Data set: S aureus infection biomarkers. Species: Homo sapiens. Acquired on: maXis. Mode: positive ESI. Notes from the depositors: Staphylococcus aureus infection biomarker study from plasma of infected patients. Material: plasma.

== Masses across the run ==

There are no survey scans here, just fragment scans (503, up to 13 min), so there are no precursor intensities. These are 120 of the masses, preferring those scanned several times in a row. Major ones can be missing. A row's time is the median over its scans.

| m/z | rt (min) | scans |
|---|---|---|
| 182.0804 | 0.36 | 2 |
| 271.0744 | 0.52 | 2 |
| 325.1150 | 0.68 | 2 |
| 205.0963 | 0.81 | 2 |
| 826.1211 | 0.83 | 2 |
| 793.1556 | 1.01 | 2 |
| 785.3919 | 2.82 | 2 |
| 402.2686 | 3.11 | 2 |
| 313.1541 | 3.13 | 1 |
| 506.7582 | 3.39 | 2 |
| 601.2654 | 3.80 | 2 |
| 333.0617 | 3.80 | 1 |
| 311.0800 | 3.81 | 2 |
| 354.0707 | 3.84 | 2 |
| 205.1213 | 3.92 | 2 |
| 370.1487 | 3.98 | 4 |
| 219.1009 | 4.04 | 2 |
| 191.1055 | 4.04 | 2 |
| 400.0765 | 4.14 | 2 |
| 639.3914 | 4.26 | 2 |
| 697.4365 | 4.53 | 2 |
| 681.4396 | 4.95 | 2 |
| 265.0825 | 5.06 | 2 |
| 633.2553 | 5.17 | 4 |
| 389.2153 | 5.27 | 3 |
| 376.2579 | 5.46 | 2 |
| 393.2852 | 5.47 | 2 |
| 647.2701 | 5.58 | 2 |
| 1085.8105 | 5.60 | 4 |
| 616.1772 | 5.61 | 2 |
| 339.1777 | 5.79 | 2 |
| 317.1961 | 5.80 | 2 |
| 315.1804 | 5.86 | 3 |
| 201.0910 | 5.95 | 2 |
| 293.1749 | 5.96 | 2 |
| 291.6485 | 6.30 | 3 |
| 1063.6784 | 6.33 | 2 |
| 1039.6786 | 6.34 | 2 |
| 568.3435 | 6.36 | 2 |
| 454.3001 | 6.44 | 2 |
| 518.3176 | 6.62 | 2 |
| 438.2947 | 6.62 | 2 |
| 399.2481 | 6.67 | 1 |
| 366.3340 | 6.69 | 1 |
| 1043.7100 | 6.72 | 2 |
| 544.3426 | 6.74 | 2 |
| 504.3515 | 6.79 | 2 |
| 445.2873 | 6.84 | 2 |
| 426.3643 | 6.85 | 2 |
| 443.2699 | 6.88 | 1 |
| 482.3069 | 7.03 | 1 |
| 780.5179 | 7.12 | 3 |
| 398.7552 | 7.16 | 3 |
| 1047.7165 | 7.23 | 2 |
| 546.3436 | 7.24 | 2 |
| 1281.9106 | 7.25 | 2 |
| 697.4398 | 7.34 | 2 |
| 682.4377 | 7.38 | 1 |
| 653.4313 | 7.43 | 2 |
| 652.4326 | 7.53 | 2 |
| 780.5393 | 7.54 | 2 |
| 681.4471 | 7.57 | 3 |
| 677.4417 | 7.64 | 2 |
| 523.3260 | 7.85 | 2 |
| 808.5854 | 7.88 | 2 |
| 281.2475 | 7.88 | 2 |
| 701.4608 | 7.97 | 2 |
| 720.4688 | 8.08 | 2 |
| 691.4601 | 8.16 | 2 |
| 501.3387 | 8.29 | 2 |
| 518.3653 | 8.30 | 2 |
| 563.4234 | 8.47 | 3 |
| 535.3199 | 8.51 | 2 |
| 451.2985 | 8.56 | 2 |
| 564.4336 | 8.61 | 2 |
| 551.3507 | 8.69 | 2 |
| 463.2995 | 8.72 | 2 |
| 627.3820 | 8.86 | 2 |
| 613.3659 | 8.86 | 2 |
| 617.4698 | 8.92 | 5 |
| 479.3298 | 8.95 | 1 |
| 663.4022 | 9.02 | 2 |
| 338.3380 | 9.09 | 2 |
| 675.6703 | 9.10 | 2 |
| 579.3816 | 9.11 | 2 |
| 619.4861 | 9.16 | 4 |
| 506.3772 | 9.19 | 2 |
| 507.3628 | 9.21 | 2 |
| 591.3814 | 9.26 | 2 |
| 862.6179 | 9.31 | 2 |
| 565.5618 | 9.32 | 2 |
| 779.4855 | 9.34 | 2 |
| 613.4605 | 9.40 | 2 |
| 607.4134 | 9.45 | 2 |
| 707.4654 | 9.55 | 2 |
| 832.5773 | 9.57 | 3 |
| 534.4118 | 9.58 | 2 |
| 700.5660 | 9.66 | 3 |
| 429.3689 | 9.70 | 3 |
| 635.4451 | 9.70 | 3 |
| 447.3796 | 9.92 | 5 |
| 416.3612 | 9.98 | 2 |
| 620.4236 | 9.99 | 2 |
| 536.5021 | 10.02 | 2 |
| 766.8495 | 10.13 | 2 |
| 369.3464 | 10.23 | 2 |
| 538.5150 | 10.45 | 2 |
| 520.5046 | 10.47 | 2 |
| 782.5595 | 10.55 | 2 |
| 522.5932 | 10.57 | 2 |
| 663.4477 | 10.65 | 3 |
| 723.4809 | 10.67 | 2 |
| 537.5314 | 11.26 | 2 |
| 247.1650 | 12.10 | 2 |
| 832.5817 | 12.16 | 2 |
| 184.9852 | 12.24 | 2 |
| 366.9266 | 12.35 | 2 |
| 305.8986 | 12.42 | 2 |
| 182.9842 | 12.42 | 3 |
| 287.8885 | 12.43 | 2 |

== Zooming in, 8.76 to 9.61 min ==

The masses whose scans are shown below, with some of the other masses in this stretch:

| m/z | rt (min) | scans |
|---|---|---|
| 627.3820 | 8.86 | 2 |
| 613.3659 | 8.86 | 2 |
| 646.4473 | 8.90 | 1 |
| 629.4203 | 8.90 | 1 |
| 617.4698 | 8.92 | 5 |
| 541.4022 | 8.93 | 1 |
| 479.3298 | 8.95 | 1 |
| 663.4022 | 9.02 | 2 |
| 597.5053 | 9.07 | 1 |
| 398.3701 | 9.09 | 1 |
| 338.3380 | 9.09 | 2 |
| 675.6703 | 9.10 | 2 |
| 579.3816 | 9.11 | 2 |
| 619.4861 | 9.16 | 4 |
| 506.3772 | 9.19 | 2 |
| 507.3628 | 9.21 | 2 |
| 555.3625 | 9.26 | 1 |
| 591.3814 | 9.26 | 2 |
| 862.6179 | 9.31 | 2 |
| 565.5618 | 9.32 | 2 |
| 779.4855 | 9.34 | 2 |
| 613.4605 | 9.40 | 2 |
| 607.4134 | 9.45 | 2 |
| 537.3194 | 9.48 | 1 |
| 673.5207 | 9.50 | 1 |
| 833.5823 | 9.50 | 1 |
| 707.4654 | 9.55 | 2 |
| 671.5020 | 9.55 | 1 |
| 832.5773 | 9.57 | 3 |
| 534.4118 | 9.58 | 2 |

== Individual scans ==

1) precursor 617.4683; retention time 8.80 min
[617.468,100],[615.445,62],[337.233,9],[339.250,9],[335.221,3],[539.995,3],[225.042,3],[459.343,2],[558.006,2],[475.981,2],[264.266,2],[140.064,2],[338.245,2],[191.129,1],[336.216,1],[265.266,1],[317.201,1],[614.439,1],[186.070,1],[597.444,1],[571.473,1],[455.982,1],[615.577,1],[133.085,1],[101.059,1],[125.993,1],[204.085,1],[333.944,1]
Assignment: Best ion formula, uncertain: C36H66NaO6+. A better scan would help confirm this.

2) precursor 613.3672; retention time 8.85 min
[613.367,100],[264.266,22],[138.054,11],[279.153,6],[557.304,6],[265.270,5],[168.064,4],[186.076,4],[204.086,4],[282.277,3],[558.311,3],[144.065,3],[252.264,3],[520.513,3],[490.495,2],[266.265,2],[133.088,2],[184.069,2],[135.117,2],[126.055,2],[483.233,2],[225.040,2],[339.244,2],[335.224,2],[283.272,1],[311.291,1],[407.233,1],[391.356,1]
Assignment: Losses from the precursor: C4H8 to 557.304. By mass alone: 135.117 C10H15+.

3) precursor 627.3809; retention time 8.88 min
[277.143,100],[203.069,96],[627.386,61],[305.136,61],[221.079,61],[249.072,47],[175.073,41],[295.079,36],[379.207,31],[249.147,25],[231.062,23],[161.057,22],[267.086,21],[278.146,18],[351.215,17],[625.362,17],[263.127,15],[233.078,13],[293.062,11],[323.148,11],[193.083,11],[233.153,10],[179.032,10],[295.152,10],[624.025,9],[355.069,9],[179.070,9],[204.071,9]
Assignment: Ranked ion formulas (unconfirmed): C35H56NaO8+, score 0.10.

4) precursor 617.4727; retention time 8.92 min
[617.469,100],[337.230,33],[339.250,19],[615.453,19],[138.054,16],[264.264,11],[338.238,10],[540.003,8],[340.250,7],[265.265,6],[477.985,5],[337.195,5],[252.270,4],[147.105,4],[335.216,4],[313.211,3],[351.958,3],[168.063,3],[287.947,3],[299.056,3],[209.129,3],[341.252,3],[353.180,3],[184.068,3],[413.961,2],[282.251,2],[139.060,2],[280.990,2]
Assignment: Best ion formula, uncertain: C36H66NaO6+. A better scan would help confirm this.

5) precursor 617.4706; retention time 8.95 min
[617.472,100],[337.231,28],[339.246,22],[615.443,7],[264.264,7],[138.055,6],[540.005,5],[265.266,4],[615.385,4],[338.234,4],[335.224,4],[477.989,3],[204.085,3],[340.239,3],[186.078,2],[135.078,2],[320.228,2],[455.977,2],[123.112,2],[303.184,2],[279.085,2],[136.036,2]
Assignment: Likely formula C36H66O6 ([M+Na]+, ion C36H66NaO6+). A better scan would help confirm this. Estimated probability 0.78.
Peak formulas, by exact mass:
617.472: C36H66NaO6+ (precursor)
339.246: C18H36NaO4+
337.231: C18H34NaO4+

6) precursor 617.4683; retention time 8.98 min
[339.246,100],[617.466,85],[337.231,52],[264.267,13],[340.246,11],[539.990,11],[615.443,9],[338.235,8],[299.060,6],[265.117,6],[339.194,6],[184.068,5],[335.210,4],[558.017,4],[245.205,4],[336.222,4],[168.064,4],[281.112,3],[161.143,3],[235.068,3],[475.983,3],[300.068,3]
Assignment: Likely formula C36H66O6 ([M+Na]+, ion C36H66NaO6+). A better scan would help confirm this. Estimated probability 0.76.
Peak formulas, by exact mass:
617.466: C36H66NaO6+ (precursor)
339.246: C18H36NaO4+
337.231: C18H34NaO4+

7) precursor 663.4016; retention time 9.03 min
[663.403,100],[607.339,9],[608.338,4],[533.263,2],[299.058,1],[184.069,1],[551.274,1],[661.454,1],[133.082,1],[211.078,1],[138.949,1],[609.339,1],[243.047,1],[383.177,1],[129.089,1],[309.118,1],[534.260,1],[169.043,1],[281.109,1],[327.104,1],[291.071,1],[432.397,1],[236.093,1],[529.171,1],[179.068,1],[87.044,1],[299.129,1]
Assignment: Losses from the precursor: C4H8 to 607.339. By mass alone: 87.044 C4H7O2+.

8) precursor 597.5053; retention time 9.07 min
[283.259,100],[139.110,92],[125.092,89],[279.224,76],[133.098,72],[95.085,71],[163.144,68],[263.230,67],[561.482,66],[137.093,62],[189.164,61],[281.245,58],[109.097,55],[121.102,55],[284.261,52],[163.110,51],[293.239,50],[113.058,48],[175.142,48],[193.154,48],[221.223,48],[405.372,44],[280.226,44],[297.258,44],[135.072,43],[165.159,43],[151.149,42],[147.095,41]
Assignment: Best ion formula, uncertain: C36H69O6+. A better scan would help confirm this. Much of the strong signal is not assigned to this ion.

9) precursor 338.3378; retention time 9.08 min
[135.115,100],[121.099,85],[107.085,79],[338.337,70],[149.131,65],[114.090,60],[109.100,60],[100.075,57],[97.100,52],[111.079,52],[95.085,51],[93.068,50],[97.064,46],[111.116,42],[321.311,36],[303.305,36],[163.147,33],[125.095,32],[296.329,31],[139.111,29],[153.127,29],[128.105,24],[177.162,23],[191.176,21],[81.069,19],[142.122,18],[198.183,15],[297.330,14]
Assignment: Composition C22H44NO+; not identified further. A better scan would help confirm this. Estimated probability 0.90.
Peak formulas, by exact mass:
338.337: C22H44NO+ (precursor)
321.311: C22H41O+ loss of NH3
303.305: C22H39+ loss of H2O + NH3
296.329: C20H42N+ loss of C2H2O
198.183: C12H24NO+ loss of C10H20
177.162: C13H21+
163.147: C12H19+
153.127: C10H17O+ loss of C12H27N
149.131: C11H17+
142.122: C8H16NO+ loss of C14H28
139.111: C9H15O+ loss of C13H29N
135.115: C10H15+
128.105: C7H14NO+
125.095: C8H13O+
121.099: C9H13+
114.090: C6H12NO+
111.116: C8H15+
111.079: C7H11O+
109.100: C8H13+
107.085: C8H11+
100.075: C5H10NO+
97.100: C7H13+
97.064: C6H9O+
95.085: C7H11+
93.068: C7H9+
81.069: C6H9+

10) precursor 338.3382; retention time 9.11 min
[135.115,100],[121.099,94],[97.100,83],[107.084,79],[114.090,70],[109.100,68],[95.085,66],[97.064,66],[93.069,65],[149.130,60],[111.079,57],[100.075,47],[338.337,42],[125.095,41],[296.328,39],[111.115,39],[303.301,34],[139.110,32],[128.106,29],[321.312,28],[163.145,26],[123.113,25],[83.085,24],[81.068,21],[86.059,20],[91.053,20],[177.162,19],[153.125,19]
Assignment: Tentatively the lipid FA 22:1 amide (C22H43NO, [M+H]+). Estimated probability 0.51.
Peak formulas, by exact mass:
338.337: C22H44NO+ (precursor)
321.312: C22H41O+ loss of NH3
303.301: C22H39+ loss of H2O + NH3
296.328: C20H42N+ loss of C2H2O
177.162: C13H21+
153.125: C10H17O+ loss of C12H27N
149.130: C11H17+
139.110: C9H15O+ loss of C13H29N
135.115: C10H15+
128.106: C7H14NO+
125.095: C8H13O+
121.099: C9H13+
114.090: C6H12NO+
111.115: C8H15+
111.079: C7H11O+
109.100: C8H13+
107.084: C8H11+
100.075: C5H10NO+
97.100: C7H13+
97.064: C6H9O+
95.085: C7H11+
93.069: C7H9+
91.053: C7H7+
86.059: C4H8NO+
83.085: C6H11+
81.068: C6H9+

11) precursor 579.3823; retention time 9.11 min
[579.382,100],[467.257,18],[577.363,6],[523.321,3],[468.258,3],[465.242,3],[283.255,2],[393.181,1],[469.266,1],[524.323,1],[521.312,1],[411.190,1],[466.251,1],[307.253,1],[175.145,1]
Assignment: Losses from the precursor: C4H8 to 523.321. Ranked ion formulas (unconfirmed): C33H56O6P+, score 0.10.

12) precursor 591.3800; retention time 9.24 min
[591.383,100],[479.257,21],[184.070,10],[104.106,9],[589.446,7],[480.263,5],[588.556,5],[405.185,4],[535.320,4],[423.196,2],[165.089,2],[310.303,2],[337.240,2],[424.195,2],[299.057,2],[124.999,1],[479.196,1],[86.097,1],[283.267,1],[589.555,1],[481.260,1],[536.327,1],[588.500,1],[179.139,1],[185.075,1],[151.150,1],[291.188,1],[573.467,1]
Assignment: Losses from the precursor: C4H8 to 535.320. By mass alone: 104.106 C5H14NO+, 86.097 C5H12N+.

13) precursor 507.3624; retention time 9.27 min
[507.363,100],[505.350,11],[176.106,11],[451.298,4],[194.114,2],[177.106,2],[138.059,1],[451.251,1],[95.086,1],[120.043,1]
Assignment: Losses from the precursor: C4H8 to 451.298. By mass alone: 95.086 C7H11+.

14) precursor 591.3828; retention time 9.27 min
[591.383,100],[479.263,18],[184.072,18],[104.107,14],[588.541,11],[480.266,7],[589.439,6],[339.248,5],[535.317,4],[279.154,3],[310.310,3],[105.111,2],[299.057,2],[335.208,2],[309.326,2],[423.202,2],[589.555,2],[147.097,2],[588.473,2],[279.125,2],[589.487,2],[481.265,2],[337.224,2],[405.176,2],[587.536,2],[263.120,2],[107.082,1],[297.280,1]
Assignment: Losses from the precursor: C4H8 to 535.317. By mass alone: 104.107 C5H14NO+.

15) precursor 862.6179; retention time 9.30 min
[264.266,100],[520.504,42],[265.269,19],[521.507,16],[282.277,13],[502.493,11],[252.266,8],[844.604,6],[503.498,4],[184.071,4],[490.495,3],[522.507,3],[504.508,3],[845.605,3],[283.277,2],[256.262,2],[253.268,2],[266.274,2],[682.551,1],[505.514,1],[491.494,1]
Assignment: Hex2Cer 18:1;O2/16:0, C46H87NO13, [M+H]+ (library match).
Peak formulas, by exact mass:
282.277: C18H36NO+
264.266: C18H34N+
256.262: C16H34NO+
252.266: C17H34N+

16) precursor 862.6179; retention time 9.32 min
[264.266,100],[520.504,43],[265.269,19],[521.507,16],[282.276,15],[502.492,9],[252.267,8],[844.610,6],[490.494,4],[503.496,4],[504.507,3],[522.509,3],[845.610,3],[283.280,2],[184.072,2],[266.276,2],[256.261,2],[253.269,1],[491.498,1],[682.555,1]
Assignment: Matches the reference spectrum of Hex2Cer 18:1;O2/16:0: C46H87NO13, ion [M+H]+.
Peak formulas, by exact mass:
490.494: C33H64NO+
282.276: C18H36NO+
264.266: C18H34N+
256.261: C16H34NO+
252.267: C17H34N+

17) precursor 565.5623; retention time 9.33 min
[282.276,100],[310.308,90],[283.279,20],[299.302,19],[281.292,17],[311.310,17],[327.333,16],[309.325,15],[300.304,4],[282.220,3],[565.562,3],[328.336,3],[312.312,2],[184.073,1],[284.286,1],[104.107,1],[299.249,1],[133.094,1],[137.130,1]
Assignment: [M+H]+ of C36H72N2O2; probably N-[2-(hexadecanoylamino)ethyl]octadecanamide, CCCCCCCCCCCCCCCCCC(=O)NCCNC(=O)CCCCCCCCCCCCCCC or a near isomer. Estimated probability 0.73. Class: Fatty Acyls.
Peak formulas, by exact mass:
565.562: C36H73N2O2+ (precursor)
327.333: C20H43N2O+
310.308: C20H40NO+
309.325: C20H41N2+
299.302: C18H39N2O+
282.276: C18H36NO+
281.292: C18H37N2+

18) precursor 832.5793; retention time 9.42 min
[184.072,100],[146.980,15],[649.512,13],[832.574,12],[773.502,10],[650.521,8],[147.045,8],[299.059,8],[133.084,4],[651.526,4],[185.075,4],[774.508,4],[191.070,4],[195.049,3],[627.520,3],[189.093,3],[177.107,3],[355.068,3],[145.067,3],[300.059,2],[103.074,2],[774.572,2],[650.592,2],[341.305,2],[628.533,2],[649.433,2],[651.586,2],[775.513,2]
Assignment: Best ion formula, uncertain: C46H84NNaO8P+. Estimated probability 0.61. Class: Glycerophospholipids.
Peak formulas, by exact mass:
832.574: C46H84NNaO8P+ (precursor)
773.502: C43H75NaO8P+ loss of C3H9N
147.045: C9H7O2+
146.980: C2H5NaO4P+

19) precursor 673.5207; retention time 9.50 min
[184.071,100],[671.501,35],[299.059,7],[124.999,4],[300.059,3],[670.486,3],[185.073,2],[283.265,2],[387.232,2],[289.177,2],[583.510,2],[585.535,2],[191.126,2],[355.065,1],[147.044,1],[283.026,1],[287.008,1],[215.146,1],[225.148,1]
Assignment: Best ion formula, uncertain: C37H74N2O6P+. Estimated probability 0.52.
Peak formulas, by exact mass:
184.071: C5H15NO4P+

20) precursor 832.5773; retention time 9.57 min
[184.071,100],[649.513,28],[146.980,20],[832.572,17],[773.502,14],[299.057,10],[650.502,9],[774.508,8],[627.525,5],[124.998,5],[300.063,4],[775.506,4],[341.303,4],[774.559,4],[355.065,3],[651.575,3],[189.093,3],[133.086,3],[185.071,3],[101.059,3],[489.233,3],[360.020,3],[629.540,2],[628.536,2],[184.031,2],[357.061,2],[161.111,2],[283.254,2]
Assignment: Best ion formula, uncertain: C46H84NNaO8P+. Estimated probability 0.61. Class: Glycerophospholipids.
Peak formulas, by exact mass:
832.572: C46H84NNaO8P+ (precursor)
774.508: C42H74NNaO8P+ loss of C4H10
773.502: C43H75NaO8P+ loss of C3H9N
146.980: C2H5NaO4P+

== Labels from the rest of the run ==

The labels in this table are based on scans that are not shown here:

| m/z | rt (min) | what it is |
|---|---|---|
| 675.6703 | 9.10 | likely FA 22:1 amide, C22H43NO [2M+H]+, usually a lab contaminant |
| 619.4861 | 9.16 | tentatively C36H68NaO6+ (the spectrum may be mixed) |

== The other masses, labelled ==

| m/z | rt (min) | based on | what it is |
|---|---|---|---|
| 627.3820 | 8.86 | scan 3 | unassigned |
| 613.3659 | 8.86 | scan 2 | unassigned |
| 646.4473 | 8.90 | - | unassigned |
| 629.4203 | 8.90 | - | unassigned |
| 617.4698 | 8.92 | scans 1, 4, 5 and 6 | probably C36H66O6 [M+Na]+ |
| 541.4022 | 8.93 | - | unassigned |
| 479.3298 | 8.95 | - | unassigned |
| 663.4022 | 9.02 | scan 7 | unassigned |
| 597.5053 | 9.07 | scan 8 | tentatively C36H69O6+ (the spectrum may be mixed) |
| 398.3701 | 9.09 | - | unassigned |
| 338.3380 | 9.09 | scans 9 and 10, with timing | probably [M+H]+ of the molecule that gives 675.6703 (likely FA 22:1 amide), usually a lab contaminant |
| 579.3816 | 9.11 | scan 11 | unassigned |
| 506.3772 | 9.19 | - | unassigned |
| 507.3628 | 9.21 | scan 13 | unassigned |
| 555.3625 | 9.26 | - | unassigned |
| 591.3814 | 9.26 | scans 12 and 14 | unassigned |
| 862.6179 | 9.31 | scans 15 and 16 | putatively Hex2Cer 18:1;O2/16:0, C46H87NO13 [M+H]+ |
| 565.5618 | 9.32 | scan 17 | likely N-[2-(hexadecanoylamino)ethyl]octadecanamide or an isomer, C36H72N2O2 [M+H]+, usually a lab contaminant |
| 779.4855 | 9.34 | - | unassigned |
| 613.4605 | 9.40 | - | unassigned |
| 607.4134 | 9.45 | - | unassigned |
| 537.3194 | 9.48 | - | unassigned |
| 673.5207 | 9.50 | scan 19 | tentatively C37H74N2O6P+ |
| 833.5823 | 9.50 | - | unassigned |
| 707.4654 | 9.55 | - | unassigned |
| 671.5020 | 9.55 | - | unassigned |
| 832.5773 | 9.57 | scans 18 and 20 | tentatively C46H84NNaO8P+ |
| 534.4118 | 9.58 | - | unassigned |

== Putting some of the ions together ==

- At 9.10 min, 2 masses probably come from one molecule, likely FA 22:1 amide (C22H43NO), usually a lab contaminant: 675.6703 [2M+H]+ and 338.3380 [M+H]+.